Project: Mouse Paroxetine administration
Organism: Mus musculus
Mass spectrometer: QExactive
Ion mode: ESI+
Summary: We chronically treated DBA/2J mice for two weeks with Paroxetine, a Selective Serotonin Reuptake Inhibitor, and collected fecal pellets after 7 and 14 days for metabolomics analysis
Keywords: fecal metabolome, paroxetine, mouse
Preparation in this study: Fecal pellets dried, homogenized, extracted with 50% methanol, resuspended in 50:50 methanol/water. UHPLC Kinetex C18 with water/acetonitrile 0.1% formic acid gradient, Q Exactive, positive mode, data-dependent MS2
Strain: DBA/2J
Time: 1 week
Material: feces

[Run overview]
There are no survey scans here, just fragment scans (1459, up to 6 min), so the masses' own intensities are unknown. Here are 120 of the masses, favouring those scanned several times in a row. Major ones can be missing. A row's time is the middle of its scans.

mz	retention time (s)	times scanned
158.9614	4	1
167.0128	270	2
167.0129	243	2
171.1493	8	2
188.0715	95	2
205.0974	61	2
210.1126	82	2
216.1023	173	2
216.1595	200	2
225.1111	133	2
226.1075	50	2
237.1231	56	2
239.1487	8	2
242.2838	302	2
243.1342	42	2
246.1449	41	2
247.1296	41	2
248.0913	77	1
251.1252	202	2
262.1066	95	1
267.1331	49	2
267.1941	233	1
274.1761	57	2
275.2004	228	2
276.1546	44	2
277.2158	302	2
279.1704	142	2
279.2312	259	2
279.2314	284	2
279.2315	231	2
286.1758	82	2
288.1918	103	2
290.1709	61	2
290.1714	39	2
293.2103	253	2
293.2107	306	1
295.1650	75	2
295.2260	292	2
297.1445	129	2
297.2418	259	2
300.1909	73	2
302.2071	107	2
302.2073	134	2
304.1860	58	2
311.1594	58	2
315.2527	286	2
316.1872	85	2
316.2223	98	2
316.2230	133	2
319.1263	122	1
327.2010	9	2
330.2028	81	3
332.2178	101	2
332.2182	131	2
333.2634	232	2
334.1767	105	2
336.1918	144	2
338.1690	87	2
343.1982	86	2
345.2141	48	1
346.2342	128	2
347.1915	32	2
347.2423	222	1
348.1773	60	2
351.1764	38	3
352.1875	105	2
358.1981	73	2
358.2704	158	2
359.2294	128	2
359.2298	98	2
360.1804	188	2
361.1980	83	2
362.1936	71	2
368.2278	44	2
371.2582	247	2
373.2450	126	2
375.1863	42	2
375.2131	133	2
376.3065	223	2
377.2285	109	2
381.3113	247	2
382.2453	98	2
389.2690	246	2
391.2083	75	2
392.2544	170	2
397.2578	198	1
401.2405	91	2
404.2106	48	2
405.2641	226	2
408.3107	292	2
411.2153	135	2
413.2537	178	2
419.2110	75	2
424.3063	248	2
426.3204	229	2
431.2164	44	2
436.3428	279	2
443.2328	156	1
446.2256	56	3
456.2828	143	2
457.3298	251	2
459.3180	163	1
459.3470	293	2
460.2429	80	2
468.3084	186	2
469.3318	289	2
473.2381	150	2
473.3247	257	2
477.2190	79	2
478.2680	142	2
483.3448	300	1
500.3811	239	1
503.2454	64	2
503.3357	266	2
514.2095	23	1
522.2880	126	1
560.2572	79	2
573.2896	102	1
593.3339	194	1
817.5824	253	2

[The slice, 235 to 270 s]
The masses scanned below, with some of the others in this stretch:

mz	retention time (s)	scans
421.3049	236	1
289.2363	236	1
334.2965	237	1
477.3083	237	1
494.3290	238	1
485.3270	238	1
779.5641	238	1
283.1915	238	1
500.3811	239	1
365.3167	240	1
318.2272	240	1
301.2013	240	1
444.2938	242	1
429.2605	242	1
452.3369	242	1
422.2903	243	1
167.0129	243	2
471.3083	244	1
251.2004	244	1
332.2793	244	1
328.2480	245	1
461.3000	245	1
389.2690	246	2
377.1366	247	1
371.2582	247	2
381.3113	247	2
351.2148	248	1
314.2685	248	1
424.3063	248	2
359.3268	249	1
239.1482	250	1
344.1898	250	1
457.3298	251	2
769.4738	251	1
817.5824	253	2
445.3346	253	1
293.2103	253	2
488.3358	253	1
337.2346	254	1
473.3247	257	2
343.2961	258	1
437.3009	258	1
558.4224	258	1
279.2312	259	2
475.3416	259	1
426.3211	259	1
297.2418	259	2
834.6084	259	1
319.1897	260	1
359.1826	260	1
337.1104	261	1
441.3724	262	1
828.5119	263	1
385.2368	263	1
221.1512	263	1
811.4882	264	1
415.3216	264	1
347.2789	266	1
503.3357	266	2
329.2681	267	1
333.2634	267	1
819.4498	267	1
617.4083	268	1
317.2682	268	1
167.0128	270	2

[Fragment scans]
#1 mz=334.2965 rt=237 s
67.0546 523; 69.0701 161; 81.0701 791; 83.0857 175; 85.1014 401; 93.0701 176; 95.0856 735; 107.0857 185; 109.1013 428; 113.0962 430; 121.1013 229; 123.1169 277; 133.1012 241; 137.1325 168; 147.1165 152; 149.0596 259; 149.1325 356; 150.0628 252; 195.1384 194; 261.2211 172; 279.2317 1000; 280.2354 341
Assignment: Low-mass fragments fit 133.1012 C10H13+, 123.1169 C9H15+, 121.1013 C9H13+, 109.1013 C8H13+, 107.0857 C8H11+, 95.0856 C7H11+, 93.0701 C7H9+, 85.1014 C6H13+, 83.0857 C6H11+, 81.0701 C6H9+, 69.0701 C5H9+, 67.0546 C5H7+. Tentative formulas, best first: C18H40NO4+ 0.16. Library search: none.

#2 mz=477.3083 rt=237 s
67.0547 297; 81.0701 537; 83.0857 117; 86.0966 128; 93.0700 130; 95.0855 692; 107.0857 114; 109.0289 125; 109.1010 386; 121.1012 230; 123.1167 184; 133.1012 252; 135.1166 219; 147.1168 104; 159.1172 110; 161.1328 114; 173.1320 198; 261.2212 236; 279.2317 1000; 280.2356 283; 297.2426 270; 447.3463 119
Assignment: Low-mass fragments fit 173.1320 C13H17+, 161.1328 C12H17+, 159.1172 C12H15+, 147.1168 C11H15+, 135.1166 C10H15+, 133.1012 C10H13+, 123.1167 C9H15+, 121.1012 C9H13+, 109.1010 C8H13+, 109.0289 C6H5O2+, 107.0857 C8H11+, 95.0855 C7H11+, 93.0700 C7H9+, 86.0966 C5H12N+, 83.0857 C6H11+, 81.0701 C6H9+, 67.0547 C5H7+. No formula scored well. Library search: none.

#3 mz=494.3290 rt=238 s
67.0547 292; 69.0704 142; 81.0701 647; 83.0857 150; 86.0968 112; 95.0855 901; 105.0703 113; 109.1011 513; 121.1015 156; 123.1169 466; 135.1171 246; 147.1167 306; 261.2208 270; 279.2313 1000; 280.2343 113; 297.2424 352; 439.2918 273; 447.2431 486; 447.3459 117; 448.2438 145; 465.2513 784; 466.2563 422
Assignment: Tentative composition C28H48NO4S+. (p = 0.57).
Peak formulas, by exact mass:
- m/z 67.0547 C5H7+
- m/z 69.0704 C5H9+
- m/z 81.0701 C6H9+
- m/z 83.0857 C6H11+
- m/z 86.0968 C5H12N+
- m/z 95.0855 C7H11+
- m/z 105.0703 C8H9+
- m/z 109.1011 C8H13+
- m/z 121.1015 C9H13+
- m/z 123.1169 C9H15+
- m/z 135.1171 C10H15+
- m/z 147.1167 C11H15+
- m/z 261.2208 C18H29O+
- m/z 279.2313 C18H31O2+
- m/z 297.2424 C18H33O3+
- m/z 439.2918 C28H41NOS+•
- m/z 447.3459 C28H47O4+

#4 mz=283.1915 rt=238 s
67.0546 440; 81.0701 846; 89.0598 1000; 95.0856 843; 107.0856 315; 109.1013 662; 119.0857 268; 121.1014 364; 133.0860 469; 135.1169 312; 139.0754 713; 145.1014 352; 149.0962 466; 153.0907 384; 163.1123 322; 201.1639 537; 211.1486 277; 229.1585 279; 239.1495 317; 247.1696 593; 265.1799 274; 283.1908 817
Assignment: Ion formula C16H27O4+; adduct and structure open. (p = 0.99).
Peak formulas, by exact mass:
- m/z 67.0546 C5H7+
- m/z 81.0701 C6H9+
- m/z 95.0856 C7H11+
- m/z 107.0856 C8H11+
- m/z 109.1013 C8H13+
- m/z 119.0857 C9H11+
- m/z 121.1014 C9H13+
- m/z 135.1169 C10H15+
- m/z 139.0754 C8H11O2+
- m/z 145.1014 C11H13+
- m/z 149.0962 C10H13O+
- m/z 153.0907 C9H13O2+
- m/z 163.1123 C11H15O+
- m/z 201.1639 C15H21+
- m/z 211.1486 C16H19+
- m/z 229.1585 C16H21O+
- m/z 247.1696 C16H23O2+
- m/z 265.1799 C16H25O3+
- m/z 283.1908 C16H27O4+ precursor

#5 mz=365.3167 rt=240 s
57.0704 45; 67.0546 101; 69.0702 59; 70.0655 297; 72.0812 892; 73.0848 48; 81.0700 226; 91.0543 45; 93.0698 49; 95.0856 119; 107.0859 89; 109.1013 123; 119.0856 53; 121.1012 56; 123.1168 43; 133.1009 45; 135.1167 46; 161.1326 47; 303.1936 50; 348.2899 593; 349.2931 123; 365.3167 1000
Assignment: Ion formula C22H41N2O2+; adduct and structure open. (p = 0.99).
Peak formulas, by exact mass:
- m/z 57.0704 C4H9+
- m/z 67.0546 C5H7+
- m/z 69.0702 C5H9+
- m/z 70.0655 C4H8N+
- m/z 72.0812 C4H10N+
- m/z 81.0700 C6H9+
- m/z 91.0543 C7H7+
- m/z 93.0698 C7H9+
- m/z 95.0856 C7H11+
- m/z 107.0859 C8H11+
- m/z 109.1013 C8H13+
- m/z 119.0856 C9H11+
- m/z 121.1012 C9H13+
- m/z 123.1168 C9H15+
- m/z 133.1009 C10H13+
- m/z 135.1167 C10H15+
- m/z 161.1326 C12H17+
- m/z 348.2899 C22H38NO2+
- m/z 365.3167 C22H41N2O2+ precursor

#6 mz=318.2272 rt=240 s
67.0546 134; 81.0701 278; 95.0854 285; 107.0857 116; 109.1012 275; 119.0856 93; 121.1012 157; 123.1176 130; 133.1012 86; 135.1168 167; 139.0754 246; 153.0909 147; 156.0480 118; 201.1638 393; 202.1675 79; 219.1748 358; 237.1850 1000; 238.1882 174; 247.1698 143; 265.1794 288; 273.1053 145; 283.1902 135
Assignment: C16H32NO5+; most likely C16H28O5 as [M+NH4]+. No structure assigned. (p = 0.99).
Peak formulas, by exact mass:
- m/z 67.0546 C5H7+
- m/z 81.0701 C6H9+
- m/z 95.0854 C7H11+
- m/z 107.0857 C8H11+
- m/z 109.1012 C8H13+
- m/z 119.0856 C9H11+
- m/z 121.1012 C9H13+
- m/z 123.1176 C9H15+
- m/z 133.1012 C10H13+
- m/z 135.1168 C10H15+
- m/z 139.0754 C8H11O2+
- m/z 153.0909 C9H13O2+
- m/z 201.1638 C15H21+
- m/z 219.1748 C15H23O+
- m/z 237.1850 C15H25O2+
- m/z 247.1698 C16H23O2+
- m/z 265.1794 C16H25O3+
- m/z 283.1902 C16H27O4+

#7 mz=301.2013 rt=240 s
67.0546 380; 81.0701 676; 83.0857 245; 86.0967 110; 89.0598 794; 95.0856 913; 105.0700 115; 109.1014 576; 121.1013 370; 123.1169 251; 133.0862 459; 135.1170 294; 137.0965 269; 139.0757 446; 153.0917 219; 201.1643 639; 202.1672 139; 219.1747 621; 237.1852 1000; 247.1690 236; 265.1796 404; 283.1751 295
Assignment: Appears at about the same time as scan 6, and together they fit one molecule, C16H28O5, as [M+NH4]+ there and [M+H]+ here. Without that clue: Precursor loses 2 H2O to 265.1796, 3 H2O to 247.1690, CH2O2 + H2O to 237.1852. Low-mass fragments fit 137.0965 C9H13O+, 135.1170 C10H15+, 133.0862 C6H13O3+, 123.1169 C9H15+, 121.1013 C9H13+, 109.1014 C8H13+, 95.0856 C7H11+, 89.0598 C4H9O2+, 86.0967 C5H12N+, 83.0857 C6H11+, 81.0701 C6H9+, 67.0546 C5H7+. No formula scored well. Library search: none.

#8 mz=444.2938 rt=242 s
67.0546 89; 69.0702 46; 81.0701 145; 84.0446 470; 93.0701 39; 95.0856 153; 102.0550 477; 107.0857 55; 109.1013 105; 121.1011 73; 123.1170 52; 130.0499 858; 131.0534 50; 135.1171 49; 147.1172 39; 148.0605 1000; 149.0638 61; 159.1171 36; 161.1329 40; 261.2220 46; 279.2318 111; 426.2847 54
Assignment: [M+H]+ of C23H41NO7; a weak lead is 2-(17-carboxyheptadecanoylamino)pentanedioic acid, O=C(O)CCCCCCCCCCCCCCCCC(=O)NC(CCC(=O)O)C(=O)O or something close to it. (p = 0.52). Likely class: Carboxylic acids and derivatives.
Possible structures for C23H41NO7 [M+H]+ (probability):
- 2-(17-carboxyheptadecanoylamino)pentanedioic acid, O=C(O)CCCCCCCCCCCCCCCCC(=O)NC(CCC(=O)O)C(=O)O: 0.17
- O=C(O)CCC(NC(=O)CCCCCCCC1OC1CCCCCCCCO)C(=O)O (in silico): 0.05
- CCCCCCC(O)CC1OC1CCCCCCCC(=O)NC(CCC(=O)O)C(=O)O (in silico): 0.04
- none of these: 0.74
Peak formulas, by exact mass:
- m/z 67.0546 C5H7+
- m/z 69.0702 C5H9+
- m/z 81.0701 C6H9+
- m/z 84.0446 C4H6NO+
- m/z 95.0856 C7H11+
- m/z 102.0550 C4H8NO2+
- m/z 107.0857 C8H11+
- m/z 109.1013 C8H13+
- m/z 121.1011 C9H13+
- m/z 123.1170 C9H15+
- m/z 130.0499 C5H8NO3+
- m/z 135.1171 C10H15+
- m/z 148.0605 C5H10NO4+
- m/z 261.2220 C18H29O+
- m/z 279.2318 C18H31O2+
- m/z 426.2847 C23H40NO6+

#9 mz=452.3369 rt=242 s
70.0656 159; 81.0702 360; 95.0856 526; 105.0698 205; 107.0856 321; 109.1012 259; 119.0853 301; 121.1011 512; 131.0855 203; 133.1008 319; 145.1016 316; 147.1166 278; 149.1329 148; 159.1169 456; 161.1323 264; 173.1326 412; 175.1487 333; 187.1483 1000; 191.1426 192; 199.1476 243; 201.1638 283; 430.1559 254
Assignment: Ion formula C26H46NO5+; adduct and structure open. (p = 0.99).
Peak formulas, by exact mass:
- m/z 81.0702 C6H9+
- m/z 95.0856 C7H11+
- m/z 105.0698 C8H9+
- m/z 107.0856 C8H11+
- m/z 109.1012 C8H13+
- m/z 119.0853 C9H11+
- m/z 121.1011 C9H13+
- m/z 131.0855 C10H11+
- m/z 133.1008 C10H13+
- m/z 145.1016 C11H13+
- m/z 147.1166 C11H15+
- m/z 149.1329 C11H17+
- m/z 159.1169 C12H15+
- m/z 161.1323 C12H17+
- m/z 173.1326 C13H17+
- m/z 175.1487 C13H19+
- m/z 187.1483 C14H19+
- m/z 191.1426 C13H19O+
- m/z 199.1476 C15H19+
- m/z 201.1638 C15H21+

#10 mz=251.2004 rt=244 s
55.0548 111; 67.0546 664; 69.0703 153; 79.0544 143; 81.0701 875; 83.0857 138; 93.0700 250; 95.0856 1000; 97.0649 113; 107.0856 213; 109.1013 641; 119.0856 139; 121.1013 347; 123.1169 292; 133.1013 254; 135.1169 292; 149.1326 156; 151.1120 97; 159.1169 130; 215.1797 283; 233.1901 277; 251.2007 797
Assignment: Ion formula C16H27O2+; adduct and structure open. (p = 1.00). Likely class: Fatty Acyls.
Peak formulas, by exact mass:
- m/z 55.0548 C4H7+
- m/z 67.0546 C5H7+
- m/z 69.0703 C5H9+
- m/z 79.0544 C6H7+
- m/z 81.0701 C6H9+
- m/z 83.0857 C6H11+
- m/z 93.0700 C7H9+
- m/z 95.0856 C7H11+
- m/z 97.0649 C6H9O+
- m/z 107.0856 C8H11+
- m/z 109.1013 C8H13+
- m/z 119.0856 C9H11+
- m/z 121.1013 C9H13+
- m/z 123.1169 C9H15+
- m/z 133.1013 C10H13+
- m/z 135.1169 C10H15+
- m/z 149.1326 C11H17+
- m/z 151.1120 C10H15O+
- m/z 215.1797 C16H23+
- m/z 233.1901 C16H25O+
- m/z 251.2007 C16H27O2+ precursor

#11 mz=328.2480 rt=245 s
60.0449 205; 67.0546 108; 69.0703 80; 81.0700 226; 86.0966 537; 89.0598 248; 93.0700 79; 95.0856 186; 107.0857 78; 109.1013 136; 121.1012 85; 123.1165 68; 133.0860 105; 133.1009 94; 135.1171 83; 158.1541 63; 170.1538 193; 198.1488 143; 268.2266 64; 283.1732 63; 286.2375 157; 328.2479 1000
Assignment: Ion formula C18H34NO4+; adduct and structure open. (p = 0.97).
Peak formulas, by exact mass:
- m/z 60.0449 C2H6NO+
- m/z 67.0546 C5H7+
- m/z 69.0703 C5H9+
- m/z 81.0700 C6H9+
- m/z 86.0966 C5H12N+
- m/z 93.0700 C7H9+
- m/z 95.0856 C7H11+
- m/z 107.0857 C8H11+
- m/z 109.1013 C8H13+
- m/z 121.1012 C9H13+
- m/z 123.1165 C9H15+
- m/z 133.1009 C10H13+
- m/z 135.1171 C10H15+
- m/z 158.1541 C9H20NO+
- m/z 170.1538 C10H20NO+
- m/z 198.1488 C11H20NO2+
- m/z 268.2266 C16H30NO2+
- m/z 286.2375 C16H32NO3+
- m/z 328.2479 C18H34NO4+ precursor

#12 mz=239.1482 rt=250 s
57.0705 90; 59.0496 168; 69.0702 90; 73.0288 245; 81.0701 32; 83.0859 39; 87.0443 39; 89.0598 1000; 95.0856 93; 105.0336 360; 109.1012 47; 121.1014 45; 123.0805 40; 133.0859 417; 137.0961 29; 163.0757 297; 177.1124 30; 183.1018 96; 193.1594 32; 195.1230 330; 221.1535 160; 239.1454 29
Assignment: Tentatively pentaethylene glycol, OCCOCCOCCOCCOCCO (C10H22O6, [M+H]+). (p = 0.60). Likely class: Organooxygen compounds. This scan alone may not settle the call.
Possible structures for C10H22O6 [M+H]+ (probability):
- pentaethylene glycol, OCCOCCOCCOCCOCCO: 0.60
- none of these: 0.40
Peak formulas, by exact mass:
- m/z 57.0705 C4H9+
- m/z 59.0496 C3H7O+
- m/z 69.0702 C5H9+
- m/z 73.0288 C3H5O2+
- m/z 89.0598 C4H9O2+
- m/z 95.0856 C7H11+
- m/z 105.0336 C7H5O+
- m/z 109.1012 C8H13+
- m/z 121.1014 C9H13+
- m/z 123.0805 C8H11O+
- m/z 133.0859 C6H13O3+
- m/z 195.1230 C8H19O5+

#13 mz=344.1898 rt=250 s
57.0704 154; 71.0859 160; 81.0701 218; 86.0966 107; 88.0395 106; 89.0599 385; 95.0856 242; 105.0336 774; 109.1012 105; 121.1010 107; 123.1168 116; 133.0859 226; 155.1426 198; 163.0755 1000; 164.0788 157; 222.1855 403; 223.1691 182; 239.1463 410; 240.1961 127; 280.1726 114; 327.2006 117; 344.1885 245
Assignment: C17H30NO4S+; most likely C17H29NO4S as [M+H]+. No structure assigned. This scan alone may not settle the call. (p = 0.76).
Peak formulas, by exact mass:
- m/z 57.0704 C4H9+
- m/z 71.0859 C5H11+
- m/z 81.0701 C6H9+
- m/z 86.0966 C5H12N+
- m/z 88.0395 C3H6NO2+
- m/z 95.0856 C7H11+
- m/z 105.0336 C7H5O+
- m/z 109.1012 C8H13+
- m/z 121.1010 C9H13+
- m/z 123.1168 C9H15+
- m/z 155.1426 C10H19O+
- m/z 163.0755 C10H11O2+
- m/z 222.1855 C14H24NO+
- m/z 223.1691 C14H23O2+
- m/z 239.1463 C14H23OS+
- m/z 240.1961 C14H26NO2+
- m/z 280.1726 C16H26NOS+
- m/z 344.1885 C17H30NO4S+ precursor

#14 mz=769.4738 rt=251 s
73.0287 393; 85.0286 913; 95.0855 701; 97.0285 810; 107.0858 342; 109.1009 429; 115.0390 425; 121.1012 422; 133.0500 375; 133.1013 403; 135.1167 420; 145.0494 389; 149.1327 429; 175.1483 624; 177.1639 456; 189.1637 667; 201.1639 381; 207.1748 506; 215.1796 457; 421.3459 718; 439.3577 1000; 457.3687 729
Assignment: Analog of Cauloside C (CC1(C)CCC2(C(=O)O)CCC3(C)C(=CCC4C5(C)CCC(OC6OCC(O)C(O)C6OC6OC(CO)C(O)C(O)C6O)C(C)(CO)C5CCC43C)C2C1); mass difference +2.0157, +H2. Likely C41H68O13, observed as [M+H]+. The link is tentative.
Peak formulas, by exact mass:
- m/z 73.0287 C3H5O2+
- m/z 85.0286 C4H5O2+
- m/z 95.0855 C7H11+
- m/z 97.0285 C5H5O2+
- m/z 107.0858 C8H11+
- m/z 109.1009 C8H13+
- m/z 115.0390 C5H7O3+
- m/z 121.1012 C9H13+
- m/z 133.0500 C5H9O4+
- m/z 133.1013 C10H13+
- m/z 135.1167 C10H15+
- m/z 145.0494 C6H9O4+
- m/z 149.1327 C11H17+
- m/z 175.1483 C13H19+
- m/z 177.1639 C13H21+
- m/z 189.1637 C14H21+
- m/z 201.1639 C15H21+
- m/z 207.1748 C14H23O+
- m/z 215.1796 C16H23+
- m/z 439.3577 C30H47O2+
- m/z 457.3687 C30H49O3+

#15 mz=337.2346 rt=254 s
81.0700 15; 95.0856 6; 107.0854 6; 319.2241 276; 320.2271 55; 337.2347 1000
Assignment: C18H34NaO4+; most likely C18H34O4 as [M+Na]+. No structure assigned. (p = 0.97).
Peak formulas, by exact mass:
- m/z 81.0700 C6H9+
- m/z 319.2241 C18H32NaO3+
- m/z 337.2347 C18H34NaO4+ precursor

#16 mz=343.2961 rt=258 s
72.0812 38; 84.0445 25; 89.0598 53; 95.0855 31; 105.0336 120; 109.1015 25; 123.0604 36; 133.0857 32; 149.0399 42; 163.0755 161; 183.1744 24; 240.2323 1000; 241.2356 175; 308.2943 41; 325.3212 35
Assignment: Ion formula C19H39N2O3+; adduct and structure open. (p = 1.00). Likely class: Carboxylic acids and derivatives.
Peak formulas, by exact mass:
- m/z 105.0336 C7H5O+
- m/z 163.0755 C10H11O2+
- m/z 240.2323 C15H30NO+

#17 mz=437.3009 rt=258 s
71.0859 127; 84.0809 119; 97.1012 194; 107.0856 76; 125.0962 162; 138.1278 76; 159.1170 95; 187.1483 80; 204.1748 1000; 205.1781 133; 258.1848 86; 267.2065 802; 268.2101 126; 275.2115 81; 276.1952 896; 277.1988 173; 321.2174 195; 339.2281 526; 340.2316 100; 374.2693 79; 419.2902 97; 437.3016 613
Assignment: Tentative composition C24H41N2O5+. (p = 0.64).
Peak formulas, by exact mass:
- m/z 71.0859 C5H11+
- m/z 84.0809 C5H10N+
- m/z 97.1012 C7H13+
- m/z 107.0856 C8H11+
- m/z 125.0962 C8H13O+
- m/z 138.1278 C9H16N+
- m/z 159.1170 C12H15+
- m/z 187.1483 C14H19+
- m/z 204.1748 C14H22N+
- m/z 258.1848 C17H24NO+
- m/z 267.2065 C15H27N2O2+
- m/z 275.2115 C17H27N2O+
- m/z 276.1952 C17H26NO2+
- m/z 321.2174 C18H29N2O3+
- m/z 339.2281 C18H31N2O4+
- m/z 374.2693 C23H36NO3+
- m/z 419.2902 C24H39N2O4+
- m/z 437.3016 C24H41N2O5+ precursor

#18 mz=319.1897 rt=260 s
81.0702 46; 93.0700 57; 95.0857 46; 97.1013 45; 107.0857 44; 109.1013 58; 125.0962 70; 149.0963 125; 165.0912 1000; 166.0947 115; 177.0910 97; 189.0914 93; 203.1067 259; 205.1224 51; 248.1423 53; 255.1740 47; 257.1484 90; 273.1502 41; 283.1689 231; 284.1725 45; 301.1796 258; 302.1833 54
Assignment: Ion formula C19H27O4+; adduct and structure open. (p = 1.00).
Peak formulas, by exact mass:
- m/z 81.0702 C6H9+
- m/z 93.0700 C7H9+
- m/z 95.0857 C7H11+
- m/z 97.1013 C7H13+
- m/z 107.0857 C8H11+
- m/z 109.1013 C8H13+
- m/z 125.0962 C8H13O+
- m/z 149.0963 C10H13O+
- m/z 165.0912 C10H13O2+
- m/z 177.0910 C11H13O2+
- m/z 189.0914 C12H13O2+
- m/z 203.1067 C13H15O2+
- m/z 205.1224 C13H17O2+
- m/z 255.1740 C18H23O+
- m/z 273.1502 C17H21O3+
- m/z 283.1689 C19H23O2+
- m/z 301.1796 C19H25O3+

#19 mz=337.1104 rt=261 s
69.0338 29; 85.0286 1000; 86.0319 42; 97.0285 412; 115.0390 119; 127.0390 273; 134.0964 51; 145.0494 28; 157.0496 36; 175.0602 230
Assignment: Formula C11H22O10 ([M+Na]+), rings plus double bonds: 1. No structure assigned.
Peak formulas, by exact mass:
- m/z 85.0286 C4H5O2+
- m/z 97.0285 C5H5O2+
- m/z 115.0390 C5H7O3+
- m/z 127.0390 C6H7O3+
- m/z 175.0602 C7H11O5+

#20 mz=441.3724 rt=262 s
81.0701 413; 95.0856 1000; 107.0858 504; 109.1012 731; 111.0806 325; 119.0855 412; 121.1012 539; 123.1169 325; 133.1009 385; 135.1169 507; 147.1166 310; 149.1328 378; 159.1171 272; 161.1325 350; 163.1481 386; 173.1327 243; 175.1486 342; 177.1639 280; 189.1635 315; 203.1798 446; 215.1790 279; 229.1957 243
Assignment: Ion formula C30H49O2+; adduct and structure open. (p = 1.00). Likely class: Prenol lipids.
Peak formulas, by exact mass:
- m/z 81.0701 C6H9+
- m/z 95.0856 C7H11+
- m/z 107.0858 C8H11+
- m/z 109.1012 C8H13+
- m/z 111.0806 C7H11O+
- m/z 119.0855 C9H11+
- m/z 121.1012 C9H13+
- m/z 123.1169 C9H15+
- m/z 133.1009 C10H13+
- m/z 135.1169 C10H15+
- m/z 147.1166 C11H15+
- m/z 149.1328 C11H17+
- m/z 159.1171 C12H15+
- m/z 161.1325 C12H17+
- m/z 163.1481 C12H19+
- m/z 173.1327 C13H17+
- m/z 175.1486 C13H19+
- m/z 177.1639 C13H21+
- m/z 189.1635 C14H21+
- m/z 203.1798 C15H23+
- m/z 215.1790 C16H23+
- m/z 229.1957 C17H25+

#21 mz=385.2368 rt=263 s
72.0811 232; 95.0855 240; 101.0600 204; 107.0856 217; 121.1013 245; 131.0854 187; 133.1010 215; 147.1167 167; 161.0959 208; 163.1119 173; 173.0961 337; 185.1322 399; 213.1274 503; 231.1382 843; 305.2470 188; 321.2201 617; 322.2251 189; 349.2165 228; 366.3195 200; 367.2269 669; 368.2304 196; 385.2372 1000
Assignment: Ion formula C24H33O4+; adduct and structure open. (p = 1.00).
Peak formulas, by exact mass:
- m/z 95.0855 C7H11+
- m/z 101.0600 C5H9O2+
- m/z 107.0856 C8H11+
- m/z 121.1013 C9H13+
- m/z 131.0854 C10H11+
- m/z 133.1010 C10H13+
- m/z 147.1167 C11H15+
- m/z 161.0959 C11H13O+
- m/z 163.1119 C11H15O+
- m/z 173.0961 C12H13O+
- m/z 185.1322 C14H17+
- m/z 213.1274 C15H17O+
- m/z 231.1382 C15H19O2+
- m/z 321.2201 C23H29O+
- m/z 349.2165 C24H29O2+
- m/z 367.2269 C24H31O3+
- m/z 385.2372 C24H33O4+ precursor

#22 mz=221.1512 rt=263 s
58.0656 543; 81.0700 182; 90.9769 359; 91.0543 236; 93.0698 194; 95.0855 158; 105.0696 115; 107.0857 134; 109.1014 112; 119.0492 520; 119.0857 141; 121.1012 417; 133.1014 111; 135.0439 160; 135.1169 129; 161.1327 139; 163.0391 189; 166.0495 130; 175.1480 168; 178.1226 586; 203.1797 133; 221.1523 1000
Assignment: Ion formula C12H22NaO2+; adduct and structure open. Another ion of the same compound would help confirm this.

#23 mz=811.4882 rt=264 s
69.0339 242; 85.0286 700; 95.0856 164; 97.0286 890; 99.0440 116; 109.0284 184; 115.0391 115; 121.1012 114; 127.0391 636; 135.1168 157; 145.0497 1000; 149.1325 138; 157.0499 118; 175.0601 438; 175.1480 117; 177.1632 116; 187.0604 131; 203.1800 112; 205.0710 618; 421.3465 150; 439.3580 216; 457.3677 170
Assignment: C43H71O14+; most likely C43H70O14 as [M+H]+. No structure assigned. (p = 0.98). Likely class: Prenol lipids.
Peak formulas, by exact mass:
- m/z 69.0339 C4H5O+
- m/z 85.0286 C4H5O2+
- m/z 95.0856 C7H11+
- m/z 97.0286 C5H5O2+
- m/z 99.0440 C5H7O2+
- m/z 109.0284 C6H5O2+
- m/z 115.0391 C5H7O3+
- m/z 121.1012 C9H13+
- m/z 127.0391 C6H7O3+
- m/z 135.1168 C10H15+
- m/z 145.0497 C6H9O4+
- m/z 149.1325 C11H17+
- m/z 157.0499 C7H9O4+
- m/z 175.0601 C7H11O5+
- m/z 175.1480 C13H19+
- m/z 177.1632 C13H21+
- m/z 187.0604 C8H11O5+
- m/z 203.1800 C15H23+
- m/z 205.0710 C8H13O6+
- m/z 421.3465 C30H45O+
- m/z 439.3580 C30H47O2+
- m/z 457.3677 C30H49O3+

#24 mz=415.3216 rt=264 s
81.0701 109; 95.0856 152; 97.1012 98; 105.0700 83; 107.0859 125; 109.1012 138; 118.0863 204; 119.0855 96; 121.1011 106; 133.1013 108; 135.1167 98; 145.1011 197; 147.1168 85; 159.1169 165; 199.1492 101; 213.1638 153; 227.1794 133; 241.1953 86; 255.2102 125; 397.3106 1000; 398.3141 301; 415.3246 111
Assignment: Ion formula C27H43O3+; adduct and structure open. (p = 1.00).
Peak formulas, by exact mass:
- m/z 81.0701 C6H9+
- m/z 95.0856 C7H11+
- m/z 97.1012 C7H13+
- m/z 105.0700 C8H9+
- m/z 107.0859 C8H11+
- m/z 109.1012 C8H13+
- m/z 119.0855 C9H11+
- m/z 121.1011 C9H13+
- m/z 133.1013 C10H13+
- m/z 135.1167 C10H15+
- m/z 145.1011 C11H13+
- m/z 147.1168 C11H15+
- m/z 159.1169 C12H15+
- m/z 199.1492 C15H19+
- m/z 213.1638 C16H21+
- m/z 227.1794 C17H23+
- m/z 241.1953 C18H25+
- m/z 255.2102 C19H27+
- m/z 397.3106 C27H41O2+
- m/z 415.3246 C27H43O3+ precursor

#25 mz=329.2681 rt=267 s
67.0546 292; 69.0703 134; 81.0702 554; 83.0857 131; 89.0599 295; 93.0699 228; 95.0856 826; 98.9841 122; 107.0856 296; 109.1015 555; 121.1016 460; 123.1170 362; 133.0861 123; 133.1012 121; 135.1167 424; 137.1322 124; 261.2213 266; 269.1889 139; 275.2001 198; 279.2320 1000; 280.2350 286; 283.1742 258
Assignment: C19H37O4+; most likely C19H36O4 as [M+H]+. No structure assigned. (p = 0.83).
Peak formulas, by exact mass:
- m/z 67.0546 C5H7+
- m/z 69.0703 C5H9+
- m/z 81.0702 C6H9+
- m/z 83.0857 C6H11+
- m/z 93.0699 C7H9+
- m/z 95.0856 C7H11+
- m/z 107.0856 C8H11+
- m/z 109.1015 C8H13+
- m/z 121.1016 C9H13+
- m/z 123.1170 C9H15+
- m/z 133.1012 C10H13+
- m/z 135.1167 C10H15+
- m/z 137.1322 C10H17+
- m/z 261.2213 C18H29O+
- m/z 279.2320 C18H31O2+

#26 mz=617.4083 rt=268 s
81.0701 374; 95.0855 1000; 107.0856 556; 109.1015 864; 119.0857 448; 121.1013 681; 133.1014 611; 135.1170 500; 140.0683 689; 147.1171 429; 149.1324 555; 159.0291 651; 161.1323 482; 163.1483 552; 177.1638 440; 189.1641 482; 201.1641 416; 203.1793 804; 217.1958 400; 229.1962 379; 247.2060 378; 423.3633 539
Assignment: Ion formula C36H57O8+; adduct and structure open. (p = 1.00).
Possible structures for C36H58O9 [M+H-H2O]+ (probability):
- soyasapogenol B 3-O-beta-glucuronide, CC1(C)CC(O)C2(C)CCC3(C)C(=CCC4C5(C)CCC(OC6OC(C(=O)O)C(O)C(O)C6O)C(C)(CO)C5CCC43C)C2C1: 0.22
- none of these: 0.78
Peak formulas, by exact mass:
- m/z 81.0701 C6H9+
- m/z 95.0855 C7H11+
- m/z 107.0856 C8H11+
- m/z 109.1015 C8H13+
- m/z 119.0857 C9H11+
- m/z 121.1013 C9H13+
- m/z 133.1014 C10H13+
- m/z 135.1170 C10H15+
- m/z 147.1171 C11H15+
- m/z 149.1324 C11H17+
- m/z 159.0291 C6H7O5+
- m/z 161.1323 C12H17+
- m/z 163.1483 C12H19+
- m/z 177.1638 C13H21+
- m/z 189.1641 C14H21+
- m/z 201.1641 C15H21+
- m/z 203.1793 C15H23+
- m/z 217.1958 C16H25+
- m/z 229.1962 C17H25+
- m/z 247.2060 C17H27O+
- m/z 423.3633 C30H47O+

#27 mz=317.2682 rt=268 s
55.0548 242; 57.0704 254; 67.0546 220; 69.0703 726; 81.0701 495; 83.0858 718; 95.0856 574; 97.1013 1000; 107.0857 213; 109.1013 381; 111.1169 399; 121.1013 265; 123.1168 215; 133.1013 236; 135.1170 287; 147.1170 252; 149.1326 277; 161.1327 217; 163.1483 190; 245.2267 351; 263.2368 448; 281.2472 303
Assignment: C18H37O4+; most likely C18H36O4 as [M+H]+. No structure assigned. (p = 0.97). Likely class: Fatty Acyls.
Peak formulas, by exact mass:
- m/z 55.0548 C4H7+
- m/z 57.0704 C4H9+
- m/z 67.0546 C5H7+
- m/z 69.0703 C5H9+
- m/z 81.0701 C6H9+
- m/z 83.0858 C6H11+
- m/z 95.0856 C7H11+
- m/z 97.1013 C7H13+
- m/z 107.0857 C8H11+
- m/z 109.1013 C8H13+
- m/z 111.1169 C8H15+
- m/z 121.1013 C9H13+
- m/z 123.1168 C9H15+
- m/z 133.1013 C10H13+
- m/z 135.1170 C10H15+
- m/z 147.1170 C11H15+
- m/z 149.1326 C11H17+
- m/z 161.1327 C12H17+
- m/z 163.1483 C12H19+
- m/z 245.2267 C18H29+
- m/z 263.2368 C18H31O+
- m/z 281.2472 C18H33O2+

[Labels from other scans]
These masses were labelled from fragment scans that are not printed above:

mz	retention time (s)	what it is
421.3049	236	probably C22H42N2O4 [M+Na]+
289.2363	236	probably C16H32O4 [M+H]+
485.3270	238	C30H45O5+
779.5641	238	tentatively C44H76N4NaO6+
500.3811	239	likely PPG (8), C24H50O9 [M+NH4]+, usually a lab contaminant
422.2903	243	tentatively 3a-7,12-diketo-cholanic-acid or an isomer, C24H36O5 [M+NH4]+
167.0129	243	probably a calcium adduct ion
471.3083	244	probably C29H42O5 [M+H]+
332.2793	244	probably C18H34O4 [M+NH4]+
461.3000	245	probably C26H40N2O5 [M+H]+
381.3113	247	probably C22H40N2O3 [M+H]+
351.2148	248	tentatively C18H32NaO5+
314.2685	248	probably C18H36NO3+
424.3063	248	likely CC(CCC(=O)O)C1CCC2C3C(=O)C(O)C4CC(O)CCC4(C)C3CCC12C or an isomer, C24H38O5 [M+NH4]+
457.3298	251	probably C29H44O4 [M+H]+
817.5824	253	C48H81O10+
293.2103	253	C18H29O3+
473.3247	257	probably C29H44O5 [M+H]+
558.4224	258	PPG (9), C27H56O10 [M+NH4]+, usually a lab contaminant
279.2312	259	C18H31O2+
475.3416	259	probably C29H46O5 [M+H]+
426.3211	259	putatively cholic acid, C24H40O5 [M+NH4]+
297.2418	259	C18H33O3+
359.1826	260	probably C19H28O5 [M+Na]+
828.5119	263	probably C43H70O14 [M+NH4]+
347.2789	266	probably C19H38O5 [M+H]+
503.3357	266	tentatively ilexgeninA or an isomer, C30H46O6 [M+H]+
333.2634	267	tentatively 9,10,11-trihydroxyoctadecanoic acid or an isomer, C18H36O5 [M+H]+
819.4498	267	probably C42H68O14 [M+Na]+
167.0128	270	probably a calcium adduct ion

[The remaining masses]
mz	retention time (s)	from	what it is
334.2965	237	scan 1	no label
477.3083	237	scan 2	no label
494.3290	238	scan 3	tentatively C28H48NO4S+
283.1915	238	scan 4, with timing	probably [M+H-H2O]+ of the molecule that gives 318.2272 (C16H28O5)
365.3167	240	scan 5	C22H41N2O2+
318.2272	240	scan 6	probably C16H28O5 [M+NH4]+
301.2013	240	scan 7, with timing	probably [M+H]+ of the molecule that gives 318.2272 (C16H28O5)
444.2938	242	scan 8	tentatively 2-(17-carboxyheptadecanoylamino)pentanedioic acid or an isomer, C23H41NO7 [M+H]+
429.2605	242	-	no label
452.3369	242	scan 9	C26H46NO5+
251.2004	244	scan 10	C16H27O2+
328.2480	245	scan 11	C18H34NO4+
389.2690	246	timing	probably [M+H-H2O]+ of the molecule that gives 424.3063 (C24H38O5)
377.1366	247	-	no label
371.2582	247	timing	probably [M+H-2H2O]+ of the molecule that gives 424.3063 (C24H38O5)
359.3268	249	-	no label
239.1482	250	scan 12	tentatively pentaethylene glycol, C10H22O6 [M+H]+, usually a lab contaminant
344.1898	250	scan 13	probably C17H29NO4S [M+H]+
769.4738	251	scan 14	probably C41H68O13 [M+H]+
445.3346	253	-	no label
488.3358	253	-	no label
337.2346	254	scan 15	probably C18H34O4 [M+Na]+
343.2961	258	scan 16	C19H39N2O3+
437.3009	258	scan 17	tentatively C24H41N2O5+
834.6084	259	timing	probably [2M+NH4]+ of the molecule that gives 426.3211 (putatively cholic acid)
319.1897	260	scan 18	C19H27O4+
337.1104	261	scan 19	probably C11H22O10 [M+Na]+
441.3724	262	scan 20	C30H49O2+
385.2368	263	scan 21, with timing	C24H33O4+, though it may just be [M+K]+ of the molecule that gives 347.2789 (C19H38O5)
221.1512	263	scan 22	probably C12H22NaO2+
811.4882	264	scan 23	probably C43H70O14 [M+H]+
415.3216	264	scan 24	C27H43O3+
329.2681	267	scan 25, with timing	probably [M+H-H2O]+ of the molecule that gives 347.2789 (C19H38O5)
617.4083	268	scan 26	C36H57O8+
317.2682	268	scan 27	probably C18H36O4 [M+H]+

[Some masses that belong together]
- At 240 s, 3 masses probably come from one molecule, C16H28O5: 318.2272 [M+NH4]+, 301.2013 [M+H]+ and 283.1915 [M+H-H2O]+.
- At 248 s, 3 masses probably come from one molecule, likely CC(CCC(=O)O)C1CCC2C3C(=O)C(O)C4CC(O)CCC4(C)C3CCC12C or an isomer (C24H38O5): 424.3063 [M+NH4]+, 389.2690 [M+H-H2O]+ and 371.2582 [M+H-2H2O]+.
- At 259 s, 2 masses probably come from one molecule, putatively cholic acid (C24H40O5): 426.3211 [M+NH4]+ and 834.6084 [2M+NH4]+.
- At 266 s, 2 masses probably come from one molecule, C19H38O5: 347.2789 [M+H]+ and 329.2681 [M+H-H2O]+.